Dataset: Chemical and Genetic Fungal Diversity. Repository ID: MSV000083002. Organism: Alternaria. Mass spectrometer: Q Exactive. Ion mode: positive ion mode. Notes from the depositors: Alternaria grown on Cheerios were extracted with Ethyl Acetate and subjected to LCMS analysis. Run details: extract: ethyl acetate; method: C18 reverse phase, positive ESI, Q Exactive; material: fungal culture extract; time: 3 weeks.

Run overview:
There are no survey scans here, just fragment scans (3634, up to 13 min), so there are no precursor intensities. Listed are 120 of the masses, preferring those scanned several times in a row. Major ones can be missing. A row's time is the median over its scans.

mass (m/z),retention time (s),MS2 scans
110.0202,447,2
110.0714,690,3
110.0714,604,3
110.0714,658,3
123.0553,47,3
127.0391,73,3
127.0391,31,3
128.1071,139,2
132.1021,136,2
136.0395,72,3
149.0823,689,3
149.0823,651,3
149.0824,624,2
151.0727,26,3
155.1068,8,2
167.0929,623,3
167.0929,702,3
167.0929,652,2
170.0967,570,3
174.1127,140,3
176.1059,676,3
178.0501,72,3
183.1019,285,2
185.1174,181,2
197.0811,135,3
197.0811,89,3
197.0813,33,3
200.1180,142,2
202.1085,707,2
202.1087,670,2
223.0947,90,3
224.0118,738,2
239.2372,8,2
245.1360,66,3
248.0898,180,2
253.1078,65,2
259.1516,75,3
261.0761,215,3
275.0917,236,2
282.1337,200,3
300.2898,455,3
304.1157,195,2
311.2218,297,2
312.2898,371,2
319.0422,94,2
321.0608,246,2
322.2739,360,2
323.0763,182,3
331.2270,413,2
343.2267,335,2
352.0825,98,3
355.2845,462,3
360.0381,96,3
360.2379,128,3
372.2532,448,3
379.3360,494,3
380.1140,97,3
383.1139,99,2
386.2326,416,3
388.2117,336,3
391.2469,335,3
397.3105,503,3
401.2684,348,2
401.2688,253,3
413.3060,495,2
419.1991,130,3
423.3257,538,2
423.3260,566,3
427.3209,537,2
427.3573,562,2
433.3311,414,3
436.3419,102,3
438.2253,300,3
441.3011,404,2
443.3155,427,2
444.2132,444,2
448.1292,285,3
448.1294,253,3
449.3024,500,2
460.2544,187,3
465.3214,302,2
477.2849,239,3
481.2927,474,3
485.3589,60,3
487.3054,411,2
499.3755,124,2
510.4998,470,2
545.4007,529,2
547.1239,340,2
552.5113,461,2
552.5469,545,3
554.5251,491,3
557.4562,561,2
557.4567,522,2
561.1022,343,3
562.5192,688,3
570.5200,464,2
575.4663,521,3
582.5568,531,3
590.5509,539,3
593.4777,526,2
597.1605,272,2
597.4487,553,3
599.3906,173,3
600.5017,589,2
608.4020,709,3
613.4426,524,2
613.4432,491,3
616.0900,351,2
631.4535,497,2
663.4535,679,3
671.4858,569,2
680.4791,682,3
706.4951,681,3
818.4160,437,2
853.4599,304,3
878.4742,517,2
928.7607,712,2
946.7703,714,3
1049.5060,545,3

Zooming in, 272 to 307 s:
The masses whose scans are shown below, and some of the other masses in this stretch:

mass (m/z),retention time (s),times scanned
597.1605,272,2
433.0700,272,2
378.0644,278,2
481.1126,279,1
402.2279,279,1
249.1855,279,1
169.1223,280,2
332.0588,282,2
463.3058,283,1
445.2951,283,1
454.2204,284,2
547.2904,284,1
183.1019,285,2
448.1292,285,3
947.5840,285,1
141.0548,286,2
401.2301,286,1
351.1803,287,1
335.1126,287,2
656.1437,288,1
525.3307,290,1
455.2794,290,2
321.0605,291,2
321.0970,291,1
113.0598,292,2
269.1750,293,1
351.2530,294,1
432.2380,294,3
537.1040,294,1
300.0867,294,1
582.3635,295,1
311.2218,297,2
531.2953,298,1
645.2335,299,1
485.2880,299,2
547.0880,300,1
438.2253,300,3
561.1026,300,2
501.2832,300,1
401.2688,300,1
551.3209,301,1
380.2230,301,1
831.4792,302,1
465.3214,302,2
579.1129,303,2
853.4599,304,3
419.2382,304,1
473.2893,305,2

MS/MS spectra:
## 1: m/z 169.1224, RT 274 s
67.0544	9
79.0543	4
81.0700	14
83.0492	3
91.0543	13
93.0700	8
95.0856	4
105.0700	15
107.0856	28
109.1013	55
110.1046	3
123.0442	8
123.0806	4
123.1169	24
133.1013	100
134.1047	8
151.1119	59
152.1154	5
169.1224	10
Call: The ion is C10H17O2+. (p = 1.00). Class: Lactones.
Peak formulas, by exact mass: 169.1224 C10H17O2+ (precursor) | 151.1119 C10H15O+ (H2O lost) | 133.1013 C10H13+ (2 H2O lost) | 123.1169 C9H15+ (CH2O2 lost) | 123.0806 C8H11O+ (C2H6O lost) | 109.1013 C8H13+ (C2H4O2 lost) | 107.0856 C8H11+ (C2H6O2 lost) | 105.0700 C8H9+ | 93.0700 C7H9+ (C3H8O2 lost) | 91.0543 C7H7+ | 81.0700 C6H9+ (C4H8O2 lost) | 79.0543 C6H7+ (C4H10O2 lost) | 67.0544 C5H7+

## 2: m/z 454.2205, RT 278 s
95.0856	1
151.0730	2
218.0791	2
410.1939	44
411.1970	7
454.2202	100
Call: C24H33NNaO6+; most likely C24H33NO6 as [M+Na]+. No structure assigned. (p = 0.95).
Peak formulas, by exact mass: 454.2202 C24H33NNaO6+ (precursor) | 410.1939 C22H29NNaO5+ (C2H4O lost) | 151.0730 C7H12NaO2+

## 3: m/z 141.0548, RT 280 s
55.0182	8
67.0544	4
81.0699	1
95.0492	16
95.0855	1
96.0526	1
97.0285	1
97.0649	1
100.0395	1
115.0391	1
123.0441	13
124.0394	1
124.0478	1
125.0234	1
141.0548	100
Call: The ion is C7H9O3+. (p = 1.00).
Peak formulas, by exact mass: 141.0548 C7H9O3+ (precursor) | 123.0441 C7H7O2+ (H2O lost) | 115.0391 C5H7O3+ (C2H2 lost) | 97.0649 C6H9O+ (CO2 lost) | 97.0285 C5H5O2+ (C2H4O lost) | 95.0492 C6H7O+ (CH2O2 lost) | 67.0544 C5H7+ (C2H2O3 lost) | 55.0182 C3H3O+ (C4H6O2 lost)

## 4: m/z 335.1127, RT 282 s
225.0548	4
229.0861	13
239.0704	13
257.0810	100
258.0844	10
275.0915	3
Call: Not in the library, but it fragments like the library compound (COC(=O)CC1C=C2C(=O)c3cccc(O)c3C(=O)C2C(C)O1) offset by +18.0106 = +H2O. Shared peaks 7, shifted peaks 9. Ion formula C17H19O7+. The scaffold is a hypothesis.
Peak formulas, by exact mass: 275.0915 C15H15O5+ (C2H4O2 lost) | 257.0810 C15H13O4+ (C2H6O3 lost) | 239.0704 C15H11O3+ | 229.0861 C14H13O3+ | 225.0548 C14H9O3+

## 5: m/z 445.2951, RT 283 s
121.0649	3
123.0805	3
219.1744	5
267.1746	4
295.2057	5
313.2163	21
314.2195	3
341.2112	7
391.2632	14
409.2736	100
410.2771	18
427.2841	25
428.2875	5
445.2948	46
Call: The ion is C27H41O5+. (p = 1.00).
Peak formulas, by exact mass: 445.2948 C27H41O5+ (precursor) | 427.2841 C27H39O4+ (H2O lost) | 409.2736 C27H37O3+ (2 H2O lost) | 391.2632 C27H35O2+ (3 H2O lost) | 341.2112 C22H29O3+ | 313.2163 C21H29O2+ | 295.2057 C21H27O+ | 219.1744 C15H23O+

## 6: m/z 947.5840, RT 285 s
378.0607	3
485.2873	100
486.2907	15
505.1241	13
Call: Best ion formula, uncertain: C54H84NaO12+. This ion alone may not settle the call. (p = 0.75).
Peak formulas, by exact mass: 485.2873 C27H42NaO6+

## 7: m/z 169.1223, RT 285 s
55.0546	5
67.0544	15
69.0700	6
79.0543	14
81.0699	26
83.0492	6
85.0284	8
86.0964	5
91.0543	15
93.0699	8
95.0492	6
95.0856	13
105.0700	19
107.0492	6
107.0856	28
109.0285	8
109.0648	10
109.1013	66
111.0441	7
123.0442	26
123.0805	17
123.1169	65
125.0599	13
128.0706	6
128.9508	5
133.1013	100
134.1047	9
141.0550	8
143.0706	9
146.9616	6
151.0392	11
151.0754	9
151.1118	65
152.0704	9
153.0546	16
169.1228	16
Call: The ion is C10H17O2+. (p = 1.00).
Peak formulas, by exact mass: 169.1228 C10H17O2+ (precursor) | 151.1118 C10H15O+ (H2O lost) | 133.1013 C10H13+ (2 H2O lost) | 125.0599 C7H9O2+ (C3H8 lost) | 123.1169 C9H15+ (CH2O2 lost) | 123.0805 C8H11O+ (C2H6O lost) | 111.0441 C6H7O2+ (C4H10 lost) | 109.1013 C8H13+ (C2H4O2 lost) | 109.0648 C7H9O+ (C3H8O lost) | 107.0856 C8H11+ (C2H6O2 lost) | 107.0492 C7H7O+ | 105.0700 C8H9+ | 95.0856 C7H11+ (C3H6O2 lost) | 95.0492 C6H7O+ (C4H10O lost) | 93.0699 C7H9+ (C3H8O2 lost) | 91.0543 C7H7+ | 85.0284 C4H5O2+ (C6H12 lost) | 83.0492 C5H7O+ (C5H10O lost) | 81.0699 C6H9+ (C4H8O2 lost) | 79.0543 C6H7+ (C4H10O2 lost) | 69.0700 C5H9+ | 67.0544 C5H7+ | 55.0546 C4H7+

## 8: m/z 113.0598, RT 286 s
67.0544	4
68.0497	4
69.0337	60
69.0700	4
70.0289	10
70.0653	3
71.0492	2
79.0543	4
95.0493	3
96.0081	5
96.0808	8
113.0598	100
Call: The ion is C6H9O2+. (p = 1.00).
Peak formulas, by exact mass: 113.0598 C6H9O2+ (precursor) | 95.0493 C6H7O+ (H2O lost) | 69.0700 C5H9+ (CO2 lost) | 69.0337 C4H5O+ (C2H4O lost) | 67.0544 C5H7+ (CH2O2 lost)
Ranked candidates for C6H10O3 [M+H-H2O]+: 0.39 (Hydroxyethyl)methacrylate, C=C(C)C(=O)OCCO | 0.61 other

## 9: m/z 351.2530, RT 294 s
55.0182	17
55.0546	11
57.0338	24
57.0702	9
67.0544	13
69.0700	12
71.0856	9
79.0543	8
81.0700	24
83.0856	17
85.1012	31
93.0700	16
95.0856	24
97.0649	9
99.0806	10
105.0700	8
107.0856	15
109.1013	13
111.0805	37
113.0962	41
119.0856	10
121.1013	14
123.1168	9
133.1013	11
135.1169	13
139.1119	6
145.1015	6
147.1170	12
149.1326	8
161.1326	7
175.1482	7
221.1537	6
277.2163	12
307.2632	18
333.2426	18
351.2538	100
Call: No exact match. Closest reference: FA 18:3;O ([M+H]+ 295.2268), shifted by +56.0262 (+C3H4O). 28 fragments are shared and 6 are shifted. Ion C21H35O4+, neutral C21H34O4. The formula is firmer than the structure.
Peak formulas, by exact mass: 351.2538 C21H35O4+ (precursor) | 333.2426 C21H33O3+ (H2O lost) | 277.2163 C18H29O2+ (C3H6O2 lost) | 221.1537 C14H21O2+ | 161.1326 C12H17+ | 149.1326 C11H17+ | 147.1170 C11H15+ | 145.1015 C11H13+ | 139.1119 C9H15O+ | 135.1169 C10H15+ | 133.1013 C10H13+ | 123.1168 C9H15+ | 119.0856 C9H11+ | 113.0962 C7H13O+ | 111.0805 C7H11O+ | 109.1013 C8H13+ | 107.0856 C8H11+ | 105.0700 C8H9+ | 99.0806 C6H11O+ | 97.0649 C6H9O+ | 95.0856 C7H11+ | 93.0700 C7H9+ | 85.1012 C6H13+ | 83.0856 C6H11+ | 81.0700 C6H9+ | 79.0543 C6H7+ | 71.0856 C5H11+ | 69.0700 C5H9+ | 67.0544 C5H7+ | 57.0702 C4H9+ | 57.0338 C3H5O+ | 55.0546 C4H7+

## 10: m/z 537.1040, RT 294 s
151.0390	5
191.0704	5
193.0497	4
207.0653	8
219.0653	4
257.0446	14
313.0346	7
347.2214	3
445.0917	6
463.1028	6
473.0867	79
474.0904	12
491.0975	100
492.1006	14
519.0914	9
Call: C27H21O12+; most likely C27H20O12 as [M+H]+. No structure assigned. (p = 0.95).
Peak formulas, by exact mass: 519.0914 C27H19O11+ (H2O lost) | 491.0975 C26H19O10+ (CH2O2 lost) | 473.0867 C26H17O9+ (CH2O2 + H2O lost) | 463.1028 C25H19O9+ (C2H2O3 lost) | 445.0917 C25H17O8+ (C2H4O4 lost) | 313.0346 C16H9O7+ | 257.0446 C14H9O5+ | 219.0653 C12H11O4+ | 207.0653 C11H11O4+ | 191.0704 C11H11O3+ | 151.0390 C8H7O3+

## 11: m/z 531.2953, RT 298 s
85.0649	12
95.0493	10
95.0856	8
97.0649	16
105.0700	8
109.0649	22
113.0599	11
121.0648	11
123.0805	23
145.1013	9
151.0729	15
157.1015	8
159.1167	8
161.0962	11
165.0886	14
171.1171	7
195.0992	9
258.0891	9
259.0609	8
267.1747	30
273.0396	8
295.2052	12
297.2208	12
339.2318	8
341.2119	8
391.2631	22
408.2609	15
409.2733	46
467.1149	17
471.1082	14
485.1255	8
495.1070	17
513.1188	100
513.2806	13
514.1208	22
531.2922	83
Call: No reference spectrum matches. Formula: undetermined. Low-mass fragments fit 171.1171 C13H15+, 159.1167 C12H15+, 157.1015 C12H13+, 145.1013 C11H13+, 123.0805 C8H11O+, 121.0648 C8H9O+, 113.0599 C6H9O2+, 109.0649 C7H9O+, 105.0700 C8H9+, 97.0649 C6H9O+, 95.0856 C7H11+, 95.0493 C6H7O+, 85.0649 C5H9O+.

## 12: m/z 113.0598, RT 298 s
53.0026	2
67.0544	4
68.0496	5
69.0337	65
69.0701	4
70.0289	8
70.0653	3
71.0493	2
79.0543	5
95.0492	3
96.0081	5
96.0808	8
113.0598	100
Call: [M+H-H2O]+ of C6H10O3; best candidate, uncertain: (Hydroxyethyl)methacrylate, C=C(C)C(=O)OCCO. (p = 0.67).
Peak formulas, by exact mass: 113.0598 C6H9O2+ (precursor) | 95.0492 C6H7O+ (H2O lost) | 69.0701 C5H9+ (CO2 lost) | 69.0337 C4H5O+ (C2H4O lost) | 67.0544 C5H7+ (CH2O2 lost)
Ranked candidates for C6H10O3 [M+H-H2O]+: 0.67 (Hydroxyethyl)methacrylate, C=C(C)C(=O)OCCO | 0.33 other

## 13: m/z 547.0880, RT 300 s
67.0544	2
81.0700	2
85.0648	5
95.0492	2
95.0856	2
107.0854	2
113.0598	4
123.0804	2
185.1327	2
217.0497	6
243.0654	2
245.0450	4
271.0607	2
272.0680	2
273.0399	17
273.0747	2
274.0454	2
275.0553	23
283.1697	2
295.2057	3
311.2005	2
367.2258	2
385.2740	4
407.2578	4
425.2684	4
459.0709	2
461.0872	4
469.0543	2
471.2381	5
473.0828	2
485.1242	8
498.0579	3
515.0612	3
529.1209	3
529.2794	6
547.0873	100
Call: C28H19O12+; most likely C28H18O12 as [M+H]+. No structure assigned. A better scan would help confirm this. (p = 0.87).
Peak formulas, by exact mass: 547.0873 C28H19O12+ (precursor) | 515.0612 C27H15O11+ (CH4O lost) | 498.0579 C27H14O10+• | 461.0872 C25H17O9+ (C3H2O3 lost) | 459.0709 C25H15O9+ (C3H4O3 lost) | 275.0553 C14H11O6+ | 273.0399 C14H9O6+ | 271.0607 C15H11O5+ | 245.0450 C13H9O5+ | 243.0654 C14H11O4+ | 217.0497 C12H9O4+ | 95.0492 C6H7O+ | 67.0544 C5H7+

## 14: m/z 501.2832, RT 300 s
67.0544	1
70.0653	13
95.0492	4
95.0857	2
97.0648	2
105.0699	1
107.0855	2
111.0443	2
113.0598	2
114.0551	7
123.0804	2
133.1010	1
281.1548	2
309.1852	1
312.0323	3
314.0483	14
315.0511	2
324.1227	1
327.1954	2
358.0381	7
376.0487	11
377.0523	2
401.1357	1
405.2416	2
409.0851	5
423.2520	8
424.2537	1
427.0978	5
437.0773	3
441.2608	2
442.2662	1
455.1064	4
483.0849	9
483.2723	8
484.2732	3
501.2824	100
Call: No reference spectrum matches. Formula: undetermined. Precursor loses H2O to 483.2723. Low-mass fragments fit 133.1010 C10H13+, 123.0804 C8H11O+, 114.0551 C5H8NO2+, 113.0598 C6H9O2+, 111.0443 C6H7O2+, 107.0855 C8H11+, 105.0699 C8H9+, 97.0648 C6H9O+, 95.0857 C7H11+, 95.0492 C6H7O+, 70.0653 C4H8N+, 67.0544 C5H7+. Possible markers: 70.0653 (proline immonium).

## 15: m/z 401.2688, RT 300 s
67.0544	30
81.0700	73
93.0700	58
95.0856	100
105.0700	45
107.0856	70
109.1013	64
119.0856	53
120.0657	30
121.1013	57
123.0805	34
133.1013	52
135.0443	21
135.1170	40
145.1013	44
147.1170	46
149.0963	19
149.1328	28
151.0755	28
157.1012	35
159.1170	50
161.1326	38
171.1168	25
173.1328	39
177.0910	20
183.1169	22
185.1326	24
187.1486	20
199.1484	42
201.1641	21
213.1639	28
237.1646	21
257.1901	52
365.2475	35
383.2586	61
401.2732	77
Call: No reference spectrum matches. Formula: undetermined. Precursor loses H2O to 383.2586, 2 H2O to 365.2475. Low-mass fragments fit 173.1328 C13H17+, 171.1168 C13H15+, 161.1326 C12H17+, 159.1170 C12H15+, 157.1012 C12H13+, 151.0755 C9H11O2+, 149.1328 C11H17+, 149.0963 C10H13O+, 147.1170 C11H15+, 145.1013 C11H13+, 135.1170 C10H15+, 133.1013 C10H13+, 123.0805 C8H11O+, 120.0657 C4H10NO3+, 119.0856 C9H11+, 109.1013 C8H13+, 107.0856 C8H11+, 105.0700 C8H9+, 95.0856 C7H11+, 93.0700 C7H9+, 81.0700 C6H9+, 67.0544 C5H7+.

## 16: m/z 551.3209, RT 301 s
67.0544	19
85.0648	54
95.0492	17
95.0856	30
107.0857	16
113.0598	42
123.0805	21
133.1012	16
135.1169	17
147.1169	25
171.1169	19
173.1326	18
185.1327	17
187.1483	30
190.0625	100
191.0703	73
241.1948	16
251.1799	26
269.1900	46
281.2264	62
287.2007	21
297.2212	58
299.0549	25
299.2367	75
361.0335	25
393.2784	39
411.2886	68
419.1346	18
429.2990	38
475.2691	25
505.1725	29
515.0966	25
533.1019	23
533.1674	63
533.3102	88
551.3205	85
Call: C30H47O9+; most likely C30H46O9 as [M+H]+. No structure assigned. (p = 0.84).
Peak formulas, by exact mass: 551.3205 C30H47O9+ (precursor) | 533.3102 C30H45O8+ (H2O lost) | 475.2691 C27H39O7+ (C3H8O2 lost) | 429.2990 C27H41O4+ | 411.2886 C27H39O3+ | 393.2784 C27H37O2+ | 299.2367 C21H31O+ | 299.0549 C16H11O6+ | 297.2212 C21H29O+ | 287.2007 C19H27O2+ | 281.2264 C21H29+ | 269.1900 C19H25O+ | 251.1799 C19H23+ | 241.1948 C18H25+ | 191.0703 C11H11O3+ | 190.0625 C11H10O3+• | 187.1483 C14H19+ | 185.1327 C14H17+ | 173.1326 C13H17+ | 171.1169 C13H15+ | 147.1169 C11H15+ | 135.1169 C10H15+ | 133.1012 C10H13+ | 123.0805 C8H11O+ | 113.0598 C6H9O2+ | 107.0857 C8H11+ | 95.0856 C7H11+ | 95.0492 C6H7O+ | 85.0648 C5H9O+ | 67.0544 C5H7+

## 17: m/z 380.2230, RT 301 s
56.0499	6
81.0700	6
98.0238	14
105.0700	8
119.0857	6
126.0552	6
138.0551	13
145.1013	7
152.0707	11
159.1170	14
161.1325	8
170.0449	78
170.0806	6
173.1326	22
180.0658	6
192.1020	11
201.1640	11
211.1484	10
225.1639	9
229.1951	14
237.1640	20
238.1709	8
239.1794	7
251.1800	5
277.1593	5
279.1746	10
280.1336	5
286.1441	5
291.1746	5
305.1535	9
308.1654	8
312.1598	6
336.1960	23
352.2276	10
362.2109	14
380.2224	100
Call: The ion is C24H30NO3+. A better scan would help confirm this. (p = 0.92).
Peak formulas, by exact mass: 380.2224 C24H30NO3+ (precursor) | 362.2109 C24H28NO2+ (H2O lost) | 352.2276 C23H30NO2+ (CO lost) | 336.1960 C22H26NO2+ (C2H4O lost) | 312.1598 C19H22NO3+ (C5H8 lost) | 308.1654 C20H22NO2+ (C4H8O lost) | 305.1535 C21H21O2+ (C3H9NO lost) | 291.1746 C21H23O+ (C3H7NO2 lost) | 286.1441 C17H20NO3+ (C7H10 lost) | 280.1336 C18H18NO2+ | 279.1746 C20H23O+ | 277.1593 C20H21O+ | 251.1800 C19H23+ | 239.1794 C18H23+ | 238.1709 C18H22+• | 237.1640 C18H21+ | 229.1951 C17H25+ | 225.1639 C17H21+ | 211.1484 C16H19+ | 201.1640 C15H21+ | 192.1020 C11H14NO2+ | 180.0658 C9H10NO3+ | 173.1326 C13H17+ | 170.0806 C8H12NO3+ | 161.1325 C12H17+ | 159.1170 C12H15+ | 152.0707 C8H10NO2+ | 145.1013 C11H13+ | 138.0551 C7H8NO2+ | 126.0552 C6H8NO2+ | 119.0857 C9H11+ | 105.0700 C8H9+ | 98.0238 C4H4NO2+ | 81.0700 C6H9+ | 56.0499 C3H6N+

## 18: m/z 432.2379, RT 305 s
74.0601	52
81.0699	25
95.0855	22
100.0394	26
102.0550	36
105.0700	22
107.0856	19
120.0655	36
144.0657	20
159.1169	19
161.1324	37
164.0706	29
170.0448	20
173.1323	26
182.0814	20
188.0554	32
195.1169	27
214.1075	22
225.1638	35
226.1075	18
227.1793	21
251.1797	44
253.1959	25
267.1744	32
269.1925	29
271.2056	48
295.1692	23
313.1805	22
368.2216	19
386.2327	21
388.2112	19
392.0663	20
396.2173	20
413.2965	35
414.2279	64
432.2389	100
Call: The ion is C24H34NO6+. (p = 0.99).
Peak formulas, by exact mass: 432.2389 C24H34NO6+ (precursor) | 414.2279 C24H32NO5+ (H2O lost) | 396.2173 C24H30NO4+ (2 H2O lost) | 388.2112 C22H30NO5+ (C2H4O lost) | 386.2327 C23H32NO4+ (CH2O2 lost) | 368.2216 C23H30NO3+ (CH2O2 + H2O lost) | 313.1805 C20H25O3+ | 295.1692 C20H23O2+ | 271.2056 C19H27O+ | 267.1744 C19H23O+ | 253.1959 C19H25+ | 251.1797 C19H23+ | 227.1793 C17H23+ | 226.1075 C11H16NO4+ | 225.1638 C17H21+ | 214.1075 C10H16NO4+ | 195.1169 C15H15+ | 188.0554 C7H10NO5+ | 182.0814 C9H12NO3+ | 173.1323 C13H17+ | 170.0448 C7H8NO4+ | 164.0706 C9H10NO2+ | 161.1324 C12H17+ | 159.1169 C12H15+ | 144.0657 C6H10NO3+ | 120.0655 C4H10NO3+ | 107.0856 C8H11+ | 105.0700 C8H9+ | 102.0550 C4H8NO2+ | 100.0394 C4H6NO2+ | 95.0855 C7H11+ | 81.0699 C6H9+ | 74.0601 C3H8NO+

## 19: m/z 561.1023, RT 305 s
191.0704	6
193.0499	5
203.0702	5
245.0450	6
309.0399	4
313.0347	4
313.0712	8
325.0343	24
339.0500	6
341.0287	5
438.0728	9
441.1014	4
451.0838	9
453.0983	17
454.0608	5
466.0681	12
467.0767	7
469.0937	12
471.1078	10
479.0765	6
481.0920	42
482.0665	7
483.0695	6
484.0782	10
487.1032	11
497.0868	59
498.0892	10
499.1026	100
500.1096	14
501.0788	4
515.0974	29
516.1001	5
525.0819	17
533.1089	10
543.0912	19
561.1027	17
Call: C29H21O12+; most likely C29H20O12 as [M+H]+. No structure assigned. (p = 0.92).
Peak formulas, by exact mass: 561.1027 C29H21O12+ (precursor) | 543.0912 C29H19O11+ (H2O lost) | 533.1089 C28H21O11+ (CO lost) | 525.0819 C29H17O10+ (2 H2O lost) | 515.0974 C28H19O10+ (CH2O2 lost) | 500.1096 C28H20O9+• | 499.1026 C28H19O9+ (CH2O3 lost) | 497.0868 C28H17O9+ (CH2O2 + H2O lost) | 487.1032 C27H19O9+ (C2H2O3 lost) | 481.0920 C28H17O8+ (CH4O4 lost) | 479.0765 C28H15O8+ | 471.1078 C27H19O8+ (C2H2O4 lost) | 469.0937 C27H17O8+ (C2H4O4 lost) | 467.0767 C27H15O8+ (C2H6O4 lost) | 466.0681 C27H14O8+• | 453.0983 C27H17O7+ | 341.0287 C17H9O8+ | 339.0500 C18H11O7+ | 325.0343 C17H9O7+ | 313.0712 C17H13O6+ | 313.0347 C16H9O7+ | 309.0399 C17H9O6+ | 245.0450 C13H9O5+ | 203.0702 C12H11O3+ | 193.0499 C10H9O4+ | 191.0704 C11H11O3+
Ranked candidates for C29H20O12 [M+H]+: 0.13 Alternarlactone B, COc1cc(O)c2c(c1)C1=CC(=O)C3(O)Oc4c(O)cc5oc(=O)c6c(O)cc(OC)cc6c5c4C3C1(C)OC2=O | 0.10 Verrulactone E, COc1cc(O)c2c(c1)C1=CC(=O)C3(O)c4c(OC)cc(O)c5c(=O)oc6cc(O)c(O)c(c6c45)C3C1(C)OC2=O | 0.77 other

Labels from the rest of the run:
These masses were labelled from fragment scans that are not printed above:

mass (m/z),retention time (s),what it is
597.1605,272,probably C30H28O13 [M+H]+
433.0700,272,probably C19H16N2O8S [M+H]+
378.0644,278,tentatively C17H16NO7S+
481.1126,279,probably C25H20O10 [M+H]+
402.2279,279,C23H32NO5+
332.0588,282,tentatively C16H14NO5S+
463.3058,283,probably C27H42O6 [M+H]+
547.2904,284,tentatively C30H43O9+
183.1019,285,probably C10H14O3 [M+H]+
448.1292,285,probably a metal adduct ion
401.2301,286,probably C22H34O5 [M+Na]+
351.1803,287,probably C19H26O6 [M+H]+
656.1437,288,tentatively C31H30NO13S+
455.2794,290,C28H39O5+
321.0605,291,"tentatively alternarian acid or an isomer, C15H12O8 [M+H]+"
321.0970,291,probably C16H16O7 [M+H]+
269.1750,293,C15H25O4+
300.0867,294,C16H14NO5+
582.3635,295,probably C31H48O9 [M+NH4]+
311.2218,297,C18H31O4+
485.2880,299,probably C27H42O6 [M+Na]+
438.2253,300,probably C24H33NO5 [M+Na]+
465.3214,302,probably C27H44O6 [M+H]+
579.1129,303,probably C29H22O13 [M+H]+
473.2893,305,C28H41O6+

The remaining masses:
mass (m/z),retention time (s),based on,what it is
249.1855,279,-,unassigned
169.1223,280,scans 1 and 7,C10H17O2+
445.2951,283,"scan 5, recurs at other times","C27H41O5+ (perhaps background, or a peak's tail)"
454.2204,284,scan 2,probably C24H33NO6 [M+Na]+
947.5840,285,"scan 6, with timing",probably [2M+Na]+ of the molecule that gives 463.3058 (C27H42O6)
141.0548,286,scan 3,C7H9O3+
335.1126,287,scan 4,C17H19O7+
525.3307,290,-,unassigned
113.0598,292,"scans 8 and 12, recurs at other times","tentatively (Hydroxyethyl)methacrylate, C6H10O3 [M+H-H2O]+, usually a lab contaminant (perhaps background, or a peak's tail)"
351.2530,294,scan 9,probably C21H34O4 [M+H]+
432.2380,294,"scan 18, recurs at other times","C24H34NO6+ (perhaps background, or a peak's tail)"
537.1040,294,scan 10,probably C27H20O12 [M+H]+
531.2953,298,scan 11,unassigned
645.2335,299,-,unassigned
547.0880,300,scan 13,probably C28H18O12 [M+H]+
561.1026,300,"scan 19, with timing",probably [M+H-H2O]+ of the molecule that gives 579.1129 (C29H22O13)
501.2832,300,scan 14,unassigned
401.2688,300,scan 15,unassigned
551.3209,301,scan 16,probably C30H46O9 [M+H]+
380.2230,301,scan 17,probably C24H30NO3+
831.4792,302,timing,probably [2M+H]+ of the molecule that gives 438.2253 (C24H33NO5)
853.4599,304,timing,probably [2M+Na]+ of the molecule that gives 438.2253 (C24H33NO5)
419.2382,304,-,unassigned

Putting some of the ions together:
- At 283 s, 2 masses probably come from one molecule, C27H42O6: 463.3058 [M+H]+ and 947.5840 [2M+Na]+.
- At 300 s, 3 masses probably come from one molecule, C24H33NO5: 438.2253 [M+Na]+, 831.4792 [2M+H]+ and 853.4599 [2M+Na]+.
- At 303 s, 2 masses probably come from one molecule, C29H22O13: 579.1129 [M+H]+ and 561.1026 [M+H-H2O]+.